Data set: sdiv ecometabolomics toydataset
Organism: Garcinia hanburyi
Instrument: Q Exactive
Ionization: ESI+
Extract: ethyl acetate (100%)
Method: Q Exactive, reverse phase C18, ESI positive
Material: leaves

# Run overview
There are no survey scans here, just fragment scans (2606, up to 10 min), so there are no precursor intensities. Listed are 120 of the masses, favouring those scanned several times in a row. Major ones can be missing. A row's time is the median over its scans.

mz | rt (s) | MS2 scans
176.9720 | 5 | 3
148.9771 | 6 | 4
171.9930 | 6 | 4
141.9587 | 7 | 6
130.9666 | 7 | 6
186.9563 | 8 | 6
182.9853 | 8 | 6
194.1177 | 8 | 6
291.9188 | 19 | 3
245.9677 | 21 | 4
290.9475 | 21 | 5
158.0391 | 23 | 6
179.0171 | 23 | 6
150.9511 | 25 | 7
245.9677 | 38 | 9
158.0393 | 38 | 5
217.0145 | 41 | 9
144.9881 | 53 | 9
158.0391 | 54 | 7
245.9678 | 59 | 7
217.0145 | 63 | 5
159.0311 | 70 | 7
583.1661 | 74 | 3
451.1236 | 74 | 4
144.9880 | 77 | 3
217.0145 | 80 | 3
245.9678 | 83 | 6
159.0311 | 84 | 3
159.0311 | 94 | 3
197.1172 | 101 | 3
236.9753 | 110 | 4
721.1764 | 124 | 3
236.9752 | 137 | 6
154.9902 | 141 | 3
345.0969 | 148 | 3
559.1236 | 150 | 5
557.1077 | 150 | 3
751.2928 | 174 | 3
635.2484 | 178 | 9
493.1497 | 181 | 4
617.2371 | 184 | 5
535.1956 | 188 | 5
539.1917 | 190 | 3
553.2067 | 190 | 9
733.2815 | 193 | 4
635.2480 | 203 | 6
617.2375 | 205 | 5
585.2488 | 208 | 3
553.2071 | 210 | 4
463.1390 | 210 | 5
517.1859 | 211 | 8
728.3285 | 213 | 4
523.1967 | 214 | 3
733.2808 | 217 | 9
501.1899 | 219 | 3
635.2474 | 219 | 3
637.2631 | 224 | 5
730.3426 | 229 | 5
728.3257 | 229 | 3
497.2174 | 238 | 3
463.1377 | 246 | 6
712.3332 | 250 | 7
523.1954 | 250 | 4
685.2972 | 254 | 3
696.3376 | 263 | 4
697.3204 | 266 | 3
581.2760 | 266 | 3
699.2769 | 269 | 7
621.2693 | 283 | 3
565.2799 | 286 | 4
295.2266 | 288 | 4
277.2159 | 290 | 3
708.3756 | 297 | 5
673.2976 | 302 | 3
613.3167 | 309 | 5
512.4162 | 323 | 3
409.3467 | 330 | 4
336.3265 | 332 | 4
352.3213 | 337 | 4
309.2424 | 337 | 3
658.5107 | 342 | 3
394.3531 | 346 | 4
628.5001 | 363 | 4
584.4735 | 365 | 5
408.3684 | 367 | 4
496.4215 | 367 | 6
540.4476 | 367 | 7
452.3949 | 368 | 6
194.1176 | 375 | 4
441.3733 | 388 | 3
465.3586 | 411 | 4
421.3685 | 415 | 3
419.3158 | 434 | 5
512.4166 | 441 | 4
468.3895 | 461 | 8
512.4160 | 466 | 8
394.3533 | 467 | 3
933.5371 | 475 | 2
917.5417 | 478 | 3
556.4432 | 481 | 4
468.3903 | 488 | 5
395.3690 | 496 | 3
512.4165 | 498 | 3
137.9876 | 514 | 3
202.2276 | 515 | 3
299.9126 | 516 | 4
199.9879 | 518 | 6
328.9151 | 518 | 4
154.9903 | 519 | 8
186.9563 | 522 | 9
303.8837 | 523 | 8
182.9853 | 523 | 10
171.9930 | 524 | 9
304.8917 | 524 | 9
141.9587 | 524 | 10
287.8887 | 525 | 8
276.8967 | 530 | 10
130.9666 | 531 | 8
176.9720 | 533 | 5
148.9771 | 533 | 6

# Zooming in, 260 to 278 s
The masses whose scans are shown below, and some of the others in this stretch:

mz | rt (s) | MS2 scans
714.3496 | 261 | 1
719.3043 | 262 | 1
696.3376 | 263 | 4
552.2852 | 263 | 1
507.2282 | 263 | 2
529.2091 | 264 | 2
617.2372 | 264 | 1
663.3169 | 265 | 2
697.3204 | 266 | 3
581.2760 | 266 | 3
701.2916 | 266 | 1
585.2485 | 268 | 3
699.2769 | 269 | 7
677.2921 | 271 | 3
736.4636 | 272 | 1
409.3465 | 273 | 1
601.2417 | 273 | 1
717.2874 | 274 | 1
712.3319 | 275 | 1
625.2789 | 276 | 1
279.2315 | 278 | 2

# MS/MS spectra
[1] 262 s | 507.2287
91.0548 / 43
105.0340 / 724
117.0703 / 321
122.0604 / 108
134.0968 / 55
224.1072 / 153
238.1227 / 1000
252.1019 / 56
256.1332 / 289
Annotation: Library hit: Asperphenamate; C32H30N2O4; [M+H]+; O=C(NC(COC(=O)C(Cc1ccccc1)NC(=O)c1ccccc1)Cc1ccccc1)c1ccccc1.
Assigned peaks:
91.0548: C7H7+ benzyl/tropylium
105.0340: C7H5O+ benzoyl
117.0703: C9H9+
122.0604: C7H8NO+ (*NC(=O)c1ccccc1)
134.0968: C9H12N+
224.1072: C15H14NO+ (*C(Cc1ccccc1)NC(=O)c1ccccc1)
238.1227: C16H16NO+ (*CC(Cc1ccccc1)NC(=O)c1ccccc1)
252.1019: C16H14NO2+
256.1332: C16H18NO2+

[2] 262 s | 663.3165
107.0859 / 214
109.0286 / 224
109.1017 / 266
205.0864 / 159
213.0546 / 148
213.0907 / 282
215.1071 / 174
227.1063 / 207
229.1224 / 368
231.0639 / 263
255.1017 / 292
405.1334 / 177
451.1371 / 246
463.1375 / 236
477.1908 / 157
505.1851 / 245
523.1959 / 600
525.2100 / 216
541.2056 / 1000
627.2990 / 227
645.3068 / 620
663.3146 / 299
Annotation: Best ion formula, uncertain: C38H47O10+. (p = 0.58).
Assigned peaks:
107.0859: C8H11+
109.0286: C6H5O2+
109.1017: C8H13+
205.0864: C12H13O3+
213.0546: C13H9O3+
213.0907: C14H13O2+
215.1071: C14H15O2+
227.1063: C15H15O2+
229.1224: C15H17O2+
255.1017: C16H15O3+
405.1334: C24H21O6+
463.1375: C26H23O8+
477.1908: C28H29O7+
505.1851: C29H29O8+
523.1959: C29H31O9+
541.2056: C29H33O10+
627.2990: C38H43O8+
645.3068: C38H45O9+
663.3146: C38H47O10+ precursor

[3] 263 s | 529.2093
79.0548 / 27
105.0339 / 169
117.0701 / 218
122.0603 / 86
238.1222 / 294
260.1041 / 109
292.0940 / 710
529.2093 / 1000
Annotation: Appears at about the same time as scan 1, and together they fit one molecule, C32H30N2O4, as [M+H]+ there and [M+Na]+ here. C32H30N2O4, seen as [M+Na]+. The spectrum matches Asperphenamate, O=C(NC(COC(=O)C(Cc1ccccc1)NC(=O)c1ccccc1)Cc1ccccc1)c1ccccc1 (MSI level 2).
Assigned peaks:
105.0339: C7H5O+ benzoyl
117.0701: C9H9+
122.0603: C7H8NO+ (*NC(=O)c1ccccc1)
260.1041: C16H15NNaO+
292.0940: C16H15NNaO3+
529.2093: C32H30N2NaO4+ precursor

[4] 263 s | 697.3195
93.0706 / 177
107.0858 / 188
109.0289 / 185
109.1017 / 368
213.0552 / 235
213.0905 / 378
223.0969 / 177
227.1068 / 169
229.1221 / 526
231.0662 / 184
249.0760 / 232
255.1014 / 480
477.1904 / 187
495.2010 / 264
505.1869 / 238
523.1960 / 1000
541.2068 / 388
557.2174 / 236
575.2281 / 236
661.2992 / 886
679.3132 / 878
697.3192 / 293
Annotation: Mass differences fit H2O to 679.3132, 2 H2O to 661.2992. Small ions: 109.1017 C8H13+, 109.0289 C6H5O2+, 107.0858 C8H11+, 93.0706 C7H9+. Candidate ion formulas, none certain: C36H50NaO12+, score 0.19.

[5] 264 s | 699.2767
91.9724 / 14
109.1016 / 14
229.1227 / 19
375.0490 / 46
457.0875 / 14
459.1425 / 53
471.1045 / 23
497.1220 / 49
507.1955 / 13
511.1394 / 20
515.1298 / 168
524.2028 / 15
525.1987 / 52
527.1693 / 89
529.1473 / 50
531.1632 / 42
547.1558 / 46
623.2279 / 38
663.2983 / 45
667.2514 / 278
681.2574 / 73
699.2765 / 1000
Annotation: Ion C38H44NaO11+, likely [M+Na]+ of C38H44O11; structure open. Another ion of the same compound would help confirm this. (p = 0.70).
Assigned peaks:
109.1016: C8H13+
229.1227: C15H17O2+
471.1045: C25H20NaO8+
497.1220: C27H22NaO8+
511.1394: C28H24NaO8+
515.1298: C27H24NaO9+
529.1473: C28H26NaO9+
547.1558: C28H28NaO10+
667.2514: C37H40NaO10+
699.2765: C38H44NaO11+ precursor

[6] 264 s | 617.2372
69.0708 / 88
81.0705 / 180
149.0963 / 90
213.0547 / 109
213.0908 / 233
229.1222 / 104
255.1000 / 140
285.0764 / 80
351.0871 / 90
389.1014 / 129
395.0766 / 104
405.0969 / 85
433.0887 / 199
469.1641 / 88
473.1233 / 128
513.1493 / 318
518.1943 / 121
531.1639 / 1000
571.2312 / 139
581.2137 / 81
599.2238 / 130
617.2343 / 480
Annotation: Mass differences fit CH2O2 to 571.2312. Small ions: 81.0705 C6H9+, 69.0708 C5H9+.

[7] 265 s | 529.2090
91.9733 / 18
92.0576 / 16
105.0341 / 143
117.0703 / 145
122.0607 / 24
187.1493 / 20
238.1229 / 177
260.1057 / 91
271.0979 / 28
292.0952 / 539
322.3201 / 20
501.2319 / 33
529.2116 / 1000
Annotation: Appears at about the same time as scan 1, and the two masses fit one molecule, C32H30N2O4, as [M+H]+ there and [M+Na]+ here. [M+Na]+ of Asperphenamate (C32H30N2O4); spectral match. O=C(NC(COC(=O)C(Cc1ccccc1)NC(=O)c1ccccc1)Cc1ccccc1)c1ccccc1.
Assigned peaks:
105.0341: C7H5O+ benzoyl
117.0703: C9H9+
122.0607: C7H8NO+ (*NC(=O)c1ccccc1)
238.1229: C16H16NO+ (*CC(Cc1ccccc1)NC(=O)c1ccccc1)
260.1057: C16H15NNaO+
292.0952: C16H15NNaO3+
529.2116: C32H30N2NaO4+ precursor

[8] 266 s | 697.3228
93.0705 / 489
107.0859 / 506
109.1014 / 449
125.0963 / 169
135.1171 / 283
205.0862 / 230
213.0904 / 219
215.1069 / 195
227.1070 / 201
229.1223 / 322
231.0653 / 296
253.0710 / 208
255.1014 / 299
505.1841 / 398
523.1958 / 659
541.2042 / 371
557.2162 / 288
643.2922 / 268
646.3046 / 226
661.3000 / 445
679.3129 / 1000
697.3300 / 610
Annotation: Mass differences fit H2O to 679.3129, 3 H2O to 643.2922. Small ions: 135.1171 C10H15+, 109.1014 C8H13+, 107.0859 C8H11+, 93.0705 C7H9+. Candidate ion formulas, none certain: C39H45N4O8+, score 0.17.

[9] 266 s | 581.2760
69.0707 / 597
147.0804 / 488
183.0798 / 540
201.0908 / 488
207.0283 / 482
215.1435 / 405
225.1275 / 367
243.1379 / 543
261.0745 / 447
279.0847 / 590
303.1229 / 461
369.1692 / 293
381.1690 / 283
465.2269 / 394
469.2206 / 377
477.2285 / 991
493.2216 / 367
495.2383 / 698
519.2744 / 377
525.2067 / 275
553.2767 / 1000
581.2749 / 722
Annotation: Best ion formula, uncertain: C33H41O9+. (p = 0.77).
Assigned peaks:
69.0707: C5H9+
147.0804: C10H11O+
201.0908: C13H13O2+
207.0283: C10H7O5+
215.1435: C15H19O+
225.1275: C16H17O+
243.1379: C16H19O2+
303.1229: C17H19O5+
369.1692: C22H25O5+
381.1690: C23H25O5+
465.2269: C28H33O6+
469.2206: C27H33O7+
477.2285: C29H33O6+
493.2216: C29H33O7+
495.2383: C29H35O7+
519.2744: C32H39O6+
581.2749: C33H41O9+ precursor

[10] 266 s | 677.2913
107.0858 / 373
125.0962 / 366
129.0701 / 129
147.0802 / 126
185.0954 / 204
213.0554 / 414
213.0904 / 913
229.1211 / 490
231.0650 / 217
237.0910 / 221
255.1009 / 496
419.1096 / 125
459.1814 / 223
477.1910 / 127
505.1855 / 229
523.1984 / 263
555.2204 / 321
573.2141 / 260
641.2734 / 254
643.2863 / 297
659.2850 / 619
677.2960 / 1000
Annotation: Ion C38H45O11+, likely [M+H]+ of C38H44O11; structure open. (p = 0.73).
Assigned peaks:
107.0858: C8H11+
125.0962: C8H13O+
129.0701: C10H9+
147.0802: C10H11O+
213.0554: C13H9O3+
213.0904: C14H13O2+
231.0650: C13H11O4+
237.0910: C16H13O2+
255.1009: C16H15O3+
459.1814: C28H27O6+
477.1910: C28H29O7+
505.1855: C29H29O8+
523.1984: C29H31O9+
573.2141: C33H33O9+
641.2734: C38H41O9+
659.2850: C38H43O10+
677.2960: C38H45O11+ precursor

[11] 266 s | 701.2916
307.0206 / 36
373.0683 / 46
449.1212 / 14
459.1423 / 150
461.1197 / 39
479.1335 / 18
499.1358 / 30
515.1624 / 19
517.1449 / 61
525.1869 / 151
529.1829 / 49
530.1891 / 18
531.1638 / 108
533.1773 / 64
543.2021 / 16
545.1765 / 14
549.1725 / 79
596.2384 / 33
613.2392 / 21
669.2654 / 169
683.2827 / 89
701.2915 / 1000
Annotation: Ion C38H46NaO11+, likely [M+Na]+ of C38H46O11; structure open. Another ion of the same compound would help confirm this. (p = 0.77).
Assigned peaks:
307.0206: C15H8NaO6+
373.0683: C20H14NaO6+
449.1212: C23H22NaO8+
459.1423: C25H24NaO7+
461.1197: C24H22NaO8+
499.1358: C27H24NaO8+
525.1869: C30H30NaO7+
529.1829: C29H30NaO8+
533.1773: C28H30NaO9+
545.1765: C29H30NaO9+
549.1725: C28H30NaO10+
596.2384: C34H37NaO8+•
613.2392: C34H38NaO9+
669.2654: C37H42NaO10+
683.2827: C38H44NaO10+
701.2915: C38H46NaO11+ precursor

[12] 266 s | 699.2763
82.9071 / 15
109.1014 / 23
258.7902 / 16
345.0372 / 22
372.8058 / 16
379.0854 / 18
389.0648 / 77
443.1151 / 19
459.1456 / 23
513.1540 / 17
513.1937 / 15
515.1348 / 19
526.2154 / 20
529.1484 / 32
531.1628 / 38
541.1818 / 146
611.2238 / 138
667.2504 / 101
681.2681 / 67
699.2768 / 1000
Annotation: Ion C38H44NaO11+, likely [M+Na]+ of C38H44O11; structure open. Another ion of the same compound would help confirm this. (p = 0.71).
Assigned peaks:
109.1014: C8H13+
345.0372: C18H10NaO6+
443.1151: C26H19O7+
459.1456: C27H23O7+
513.1937: C31H29O7+
526.2154: C36H30O4+•
531.1628: C28H28NaO9+
541.1818: C30H30NaO8+
611.2238: C34H36NaO9+
667.2504: C37H40NaO10+
681.2681: C38H42NaO10+
699.2768: C38H44NaO11+ precursor

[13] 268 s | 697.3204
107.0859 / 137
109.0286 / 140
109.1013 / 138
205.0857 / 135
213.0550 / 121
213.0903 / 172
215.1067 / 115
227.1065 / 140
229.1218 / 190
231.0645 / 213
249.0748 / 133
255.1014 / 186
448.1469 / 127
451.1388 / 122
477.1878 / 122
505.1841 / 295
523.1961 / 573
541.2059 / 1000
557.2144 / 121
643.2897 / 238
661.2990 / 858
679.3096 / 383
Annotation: Mass differences fit H2O to 679.3096, 2 H2O to 661.2990, 3 H2O to 643.2897. Candidate ion formulas, none certain: C37H44F3N4O6+, score 0.85. Top candidate: [M+H]+ of C37H43F3N4O6. Assuming C37H44F3N4O6+: assigned ions: 679.3096 C37H42F3N4O5+, 661.2990 C37H40F3N4O4+, 643.2897 C37H38F3N4O3+, 541.2059 C28H28F3N4O4+, 255.1014 C16H15O3+, 249.0748 C11H12F3O3+, 227.1065 C15H15O2+, 215.1067 C14H15O2+, 213.0550 C13H9O3+, 205.0857 C12H13O3+, 109.1013 C8H13+, 109.0286 C6H5O2+, 107.0859 C8H11+.

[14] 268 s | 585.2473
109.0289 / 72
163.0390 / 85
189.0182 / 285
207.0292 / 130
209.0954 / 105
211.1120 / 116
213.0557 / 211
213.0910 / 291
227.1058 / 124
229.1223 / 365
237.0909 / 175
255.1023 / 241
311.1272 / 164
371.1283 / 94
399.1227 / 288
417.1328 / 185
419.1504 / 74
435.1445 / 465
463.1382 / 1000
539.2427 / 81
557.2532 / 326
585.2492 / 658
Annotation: Best ion formula, uncertain: C35H37O8+. (p = 0.69).
Assigned peaks:
109.0289: C6H5O2+
163.0390: C9H7O3+
207.0292: C10H7O5+
209.0954: C15H13O+
211.1120: C15H15O+
213.0557: C13H9O3+
213.0910: C14H13O2+
229.1223: C15H17O2+
237.0909: C16H13O2+
255.1023: C16H15O3+
311.1272: C19H19O4+
371.1283: C24H19O4+
399.1227: C25H19O5+
417.1328: C25H21O6+
419.1504: C25H23O6+
435.1445: C25H23O7+
463.1382: C26H23O8+
539.2427: C34H35O6+
557.2532: C34H37O7+
585.2492: C35H37O8+ precursor

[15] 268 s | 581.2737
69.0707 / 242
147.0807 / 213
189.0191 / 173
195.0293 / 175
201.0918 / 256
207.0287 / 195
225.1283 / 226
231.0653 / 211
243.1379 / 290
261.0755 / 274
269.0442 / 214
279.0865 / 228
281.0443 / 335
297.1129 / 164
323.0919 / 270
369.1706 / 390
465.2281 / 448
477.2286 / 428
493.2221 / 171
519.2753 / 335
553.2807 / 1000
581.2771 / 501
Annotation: Best ion formula, uncertain: C33H41O9+. (p = 0.77).
Assigned peaks:
69.0707: C5H9+
147.0807: C10H11O+
195.0293: C9H7O5+
201.0918: C13H13O2+
207.0287: C10H7O5+
225.1283: C16H17O+
231.0653: C13H11O4+
243.1379: C16H19O2+
261.0755: C14H13O5+
269.0442: C15H9O5+
279.0865: C14H15O6+
281.0443: C16H9O5+
297.1129: C18H17O4+
323.0919: C19H15O5+
369.1706: C22H25O5+
465.2281: C28H33O6+
477.2286: C29H33O6+
493.2221: C29H33O7+
519.2753: C32H39O6+
553.2807: C32H41O8+
581.2771: C33H41O9+ precursor

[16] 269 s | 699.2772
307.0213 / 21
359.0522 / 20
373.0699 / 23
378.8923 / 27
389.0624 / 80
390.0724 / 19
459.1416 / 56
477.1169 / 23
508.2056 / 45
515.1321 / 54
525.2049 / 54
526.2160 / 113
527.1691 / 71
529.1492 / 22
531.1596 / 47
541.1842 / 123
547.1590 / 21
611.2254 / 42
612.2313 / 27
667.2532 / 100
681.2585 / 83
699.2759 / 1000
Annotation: Best ion formula, uncertain: C38H44NaO11+. (p = 0.54).
Assigned peaks:
307.0213: C15H8NaO6+
359.0522: C19H12NaO6+
389.0624: C20H14NaO7+
459.1416: C25H24NaO7+
508.2056: C27H33NaO8+•
525.2049: C36H29O4+
611.2254: C34H36NaO9+
612.2313: C34H37NaO9+•
667.2532: C37H40NaO10+
699.2759: C38H44NaO11+ precursor

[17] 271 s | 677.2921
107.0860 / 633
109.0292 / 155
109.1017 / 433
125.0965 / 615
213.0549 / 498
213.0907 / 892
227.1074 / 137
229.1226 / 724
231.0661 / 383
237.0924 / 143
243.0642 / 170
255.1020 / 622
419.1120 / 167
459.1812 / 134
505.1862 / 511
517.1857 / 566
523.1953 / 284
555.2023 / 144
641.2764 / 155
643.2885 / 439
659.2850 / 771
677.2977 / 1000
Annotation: Ion C38H45O11+, likely [M+H]+ of C38H44O11; structure open. (p = 0.74).
Assigned peaks:
107.0860: C8H11+
109.0292: C6H5O2+
109.1017: C8H13+
125.0965: C8H13O+
213.0549: C13H9O3+
213.0907: C14H13O2+
227.1074: C15H15O2+
229.1226: C15H17O2+
231.0661: C13H11O4+
237.0924: C16H13O2+
255.1020: C16H15O3+
419.1120: C24H19O7+
459.1812: C28H27O6+
505.1862: C29H29O8+
517.1857: C30H29O8+
523.1953: C29H31O9+
641.2764: C38H41O9+
659.2850: C38H43O10+
677.2977: C38H45O11+ precursor

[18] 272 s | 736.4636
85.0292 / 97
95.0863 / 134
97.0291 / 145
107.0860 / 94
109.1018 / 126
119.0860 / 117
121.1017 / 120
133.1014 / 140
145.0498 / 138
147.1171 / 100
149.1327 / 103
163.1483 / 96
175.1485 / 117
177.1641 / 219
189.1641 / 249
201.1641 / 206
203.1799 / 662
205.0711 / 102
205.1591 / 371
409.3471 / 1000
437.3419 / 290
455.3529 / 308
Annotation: Best ion formula, uncertain: C40H66NO11+. (p = 0.56).
Assigned peaks:
85.0292: C4H5O2+
95.0863: C7H11+
97.0291: C5H5O2+
107.0860: C8H11+
109.1018: C8H13+
119.0860: C9H11+
121.1017: C9H13+
133.1014: C10H13+
145.0498: C6H9O4+
147.1171: C11H15+
149.1327: C11H17+
163.1483: C12H19+
175.1485: C13H19+
177.1641: C13H21+
189.1641: C14H21+
201.1641: C15H21+
203.1799: C15H23+
205.0711: C8H13O6+
205.1591: C14H21O+
409.3471: C29H45O+
437.3419: C30H45O2+
455.3529: C30H47O3+
Possible structures for C40H62O11 [M+NH4]+ (probability):
CC1(C)CCC2(C(=O)OC3OC(CO)C(O)C(O)C3O)CCC3(C)C(=CCC4C5(C)CCC(OC(=O)CCC(=O)O)C(C)(C)C5CCC43C)C2C1 0.19
something else 0.81

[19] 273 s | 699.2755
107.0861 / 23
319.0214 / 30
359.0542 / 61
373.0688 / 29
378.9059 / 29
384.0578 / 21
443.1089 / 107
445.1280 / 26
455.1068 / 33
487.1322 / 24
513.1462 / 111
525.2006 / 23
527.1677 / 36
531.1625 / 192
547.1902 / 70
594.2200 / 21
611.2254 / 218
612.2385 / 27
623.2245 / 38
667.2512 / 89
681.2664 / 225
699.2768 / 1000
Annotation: Ion C38H44NaO11+, likely [M+Na]+ of C38H44O11; structure open. Another ion of the same compound would help confirm this. (p = 0.70).
Assigned peaks:
107.0861: C8H11+
373.0688: C20H14NaO6+
443.1089: C24H20NaO7+
527.1677: C29H28NaO8+
531.1625: C28H28NaO9+
611.2254: C34H36NaO9+
612.2385: C36H36O9+•
623.2245: C35H36NaO9+
667.2512: C37H40NaO10+
681.2664: C38H42NaO10+
699.2768: C38H44NaO11+ precursor

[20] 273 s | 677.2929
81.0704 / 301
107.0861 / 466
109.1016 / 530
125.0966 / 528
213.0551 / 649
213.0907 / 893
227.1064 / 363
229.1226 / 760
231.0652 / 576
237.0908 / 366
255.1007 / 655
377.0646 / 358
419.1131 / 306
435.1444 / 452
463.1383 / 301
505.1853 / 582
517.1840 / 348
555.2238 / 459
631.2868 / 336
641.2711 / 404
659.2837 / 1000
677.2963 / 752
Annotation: Ion C38H45O11+, likely [M+H]+ of C38H44O11; structure open. (p = 0.75).
Assigned peaks:
81.0704: C6H9+
107.0861: C8H11+
109.1016: C8H13+
125.0966: C8H13O+
213.0551: C13H9O3+
213.0907: C14H13O2+
227.1064: C15H15O2+
229.1226: C15H17O2+
231.0652: C13H11O4+
237.0908: C16H13O2+
377.0646: C21H13O7+
419.1131: C24H19O7+
435.1444: C25H23O7+
463.1383: C26H23O8+
505.1853: C29H29O8+
517.1840: C30H29O8+
555.2238: C30H35O10+
659.2837: C38H43O10+
677.2963: C38H45O11+ precursor

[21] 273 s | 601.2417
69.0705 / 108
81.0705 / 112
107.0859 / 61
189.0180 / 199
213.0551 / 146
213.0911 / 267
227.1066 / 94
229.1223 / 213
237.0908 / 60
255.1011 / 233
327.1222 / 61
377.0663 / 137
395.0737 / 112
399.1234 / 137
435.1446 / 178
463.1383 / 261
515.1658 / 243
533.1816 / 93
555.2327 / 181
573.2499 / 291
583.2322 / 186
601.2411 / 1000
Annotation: Mass differences fit H2O to 583.2322, CO to 573.2499, C5H8 to 533.1816. Small ions: 107.0859 C8H11+, 81.0705 C6H9+, 69.0705 C5H9+.

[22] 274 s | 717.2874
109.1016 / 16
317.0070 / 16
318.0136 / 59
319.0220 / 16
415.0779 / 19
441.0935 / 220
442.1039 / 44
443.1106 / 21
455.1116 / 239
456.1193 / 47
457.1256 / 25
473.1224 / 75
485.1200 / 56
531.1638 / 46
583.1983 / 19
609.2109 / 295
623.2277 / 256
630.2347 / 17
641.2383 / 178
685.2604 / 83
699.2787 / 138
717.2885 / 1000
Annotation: Mass differences fit H2O to 699.2787, CH4O to 685.2604. Candidate ion formulas, none certain: C38H46NaO12+, score 0.70. Top candidate: [M+Na]+ of C38H46O12. Assuming C38H46NaO12+: assigned product ions: 699.2787 C38H44NaO11+, 685.2604 C37H42NaO11+, 583.1983 C32H32NaO9+, 485.1200 C26H22NaO8+, 457.1256 C25H22NaO7+, 455.1116 C25H20NaO7+, 443.1106 C24H20NaO7+, 441.0935 C24H18NaO7+, 415.0779 C22H16NaO7+, 109.1016 C8H13+.

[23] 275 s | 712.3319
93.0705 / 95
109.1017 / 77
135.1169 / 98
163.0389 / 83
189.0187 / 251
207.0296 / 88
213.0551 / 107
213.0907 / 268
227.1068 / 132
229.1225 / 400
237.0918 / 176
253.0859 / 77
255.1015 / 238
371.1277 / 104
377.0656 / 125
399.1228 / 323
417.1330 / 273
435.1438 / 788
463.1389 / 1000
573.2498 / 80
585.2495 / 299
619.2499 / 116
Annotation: Small ions: 135.1169 C10H15+, 109.1017 C8H13+, 93.0705 C7H9+.

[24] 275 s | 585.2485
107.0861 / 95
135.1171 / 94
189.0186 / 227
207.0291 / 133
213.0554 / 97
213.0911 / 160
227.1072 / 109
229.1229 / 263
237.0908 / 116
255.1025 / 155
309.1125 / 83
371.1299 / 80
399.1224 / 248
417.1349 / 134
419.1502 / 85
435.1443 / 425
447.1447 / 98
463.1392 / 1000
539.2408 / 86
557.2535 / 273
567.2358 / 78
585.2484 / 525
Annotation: Best ion formula, uncertain: C35H37O8+. (p = 0.69).
Assigned peaks:
107.0861: C8H11+
135.1171: C10H15+
207.0291: C10H7O5+
213.0554: C13H9O3+
213.0911: C14H13O2+
227.1072: C15H15O2+
229.1229: C15H17O2+
237.0908: C16H13O2+
255.1025: C16H15O3+
309.1125: C19H17O4+
371.1299: C24H19O4+
399.1224: C25H19O5+
417.1349: C25H21O6+
419.1502: C25H23O6+
435.1443: C25H23O7+
447.1447: C26H23O7+
463.1392: C26H23O8+
557.2535: C34H37O7+
585.2484: C35H37O8+ precursor

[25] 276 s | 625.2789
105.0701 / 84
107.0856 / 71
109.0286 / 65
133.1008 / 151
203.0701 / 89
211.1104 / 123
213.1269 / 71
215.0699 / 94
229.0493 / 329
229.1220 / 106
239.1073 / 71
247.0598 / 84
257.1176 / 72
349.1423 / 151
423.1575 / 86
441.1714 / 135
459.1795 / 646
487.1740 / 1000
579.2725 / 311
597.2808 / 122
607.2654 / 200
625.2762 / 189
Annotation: Mass differences fit CH2O2 to 579.2725. Small ions: 133.1008 C10H13+, 107.0856 C8H11+, 105.0701 C8H9+. Candidate ion formulas, none certain: C31H46O11P+, score 0.41.

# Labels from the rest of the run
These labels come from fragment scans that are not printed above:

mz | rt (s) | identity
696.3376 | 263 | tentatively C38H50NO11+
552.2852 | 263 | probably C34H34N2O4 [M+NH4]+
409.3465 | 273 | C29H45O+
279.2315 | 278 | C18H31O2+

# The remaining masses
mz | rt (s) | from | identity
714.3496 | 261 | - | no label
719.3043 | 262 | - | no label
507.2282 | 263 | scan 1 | putatively Asperphenamate, C32H30N2O4 [M+H]+
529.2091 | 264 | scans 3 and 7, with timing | probably [M+Na]+ of the molecule that gives 507.2282 (putatively Asperphenamate)
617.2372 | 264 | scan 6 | no label
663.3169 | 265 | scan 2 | tentatively C38H47O10+
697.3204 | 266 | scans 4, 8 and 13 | no label
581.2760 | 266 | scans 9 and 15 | tentatively C33H41O9+
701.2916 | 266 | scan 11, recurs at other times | probably C38H46O11 [M+Na]+ (perhaps background, or a peak's tail)
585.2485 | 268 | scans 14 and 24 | tentatively C35H37O8+
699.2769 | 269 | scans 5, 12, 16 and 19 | probably C38H44O11 [M+Na]+
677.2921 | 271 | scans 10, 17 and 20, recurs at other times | probably C38H44O11 [M+H]+ (perhaps background, or a peak's tail)
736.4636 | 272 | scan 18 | tentatively C40H66NO11+
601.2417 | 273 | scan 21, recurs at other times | no label (perhaps background, or a peak's tail)
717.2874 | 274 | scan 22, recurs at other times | no label (perhaps background, or a peak's tail)
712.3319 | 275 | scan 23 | no label
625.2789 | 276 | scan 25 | no label

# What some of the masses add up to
- At 263 s, 2 masses probably come from one molecule, putatively Asperphenamate (C32H30N2O4): 507.2282 [M+H]+ and 529.2091 [M+Na]+.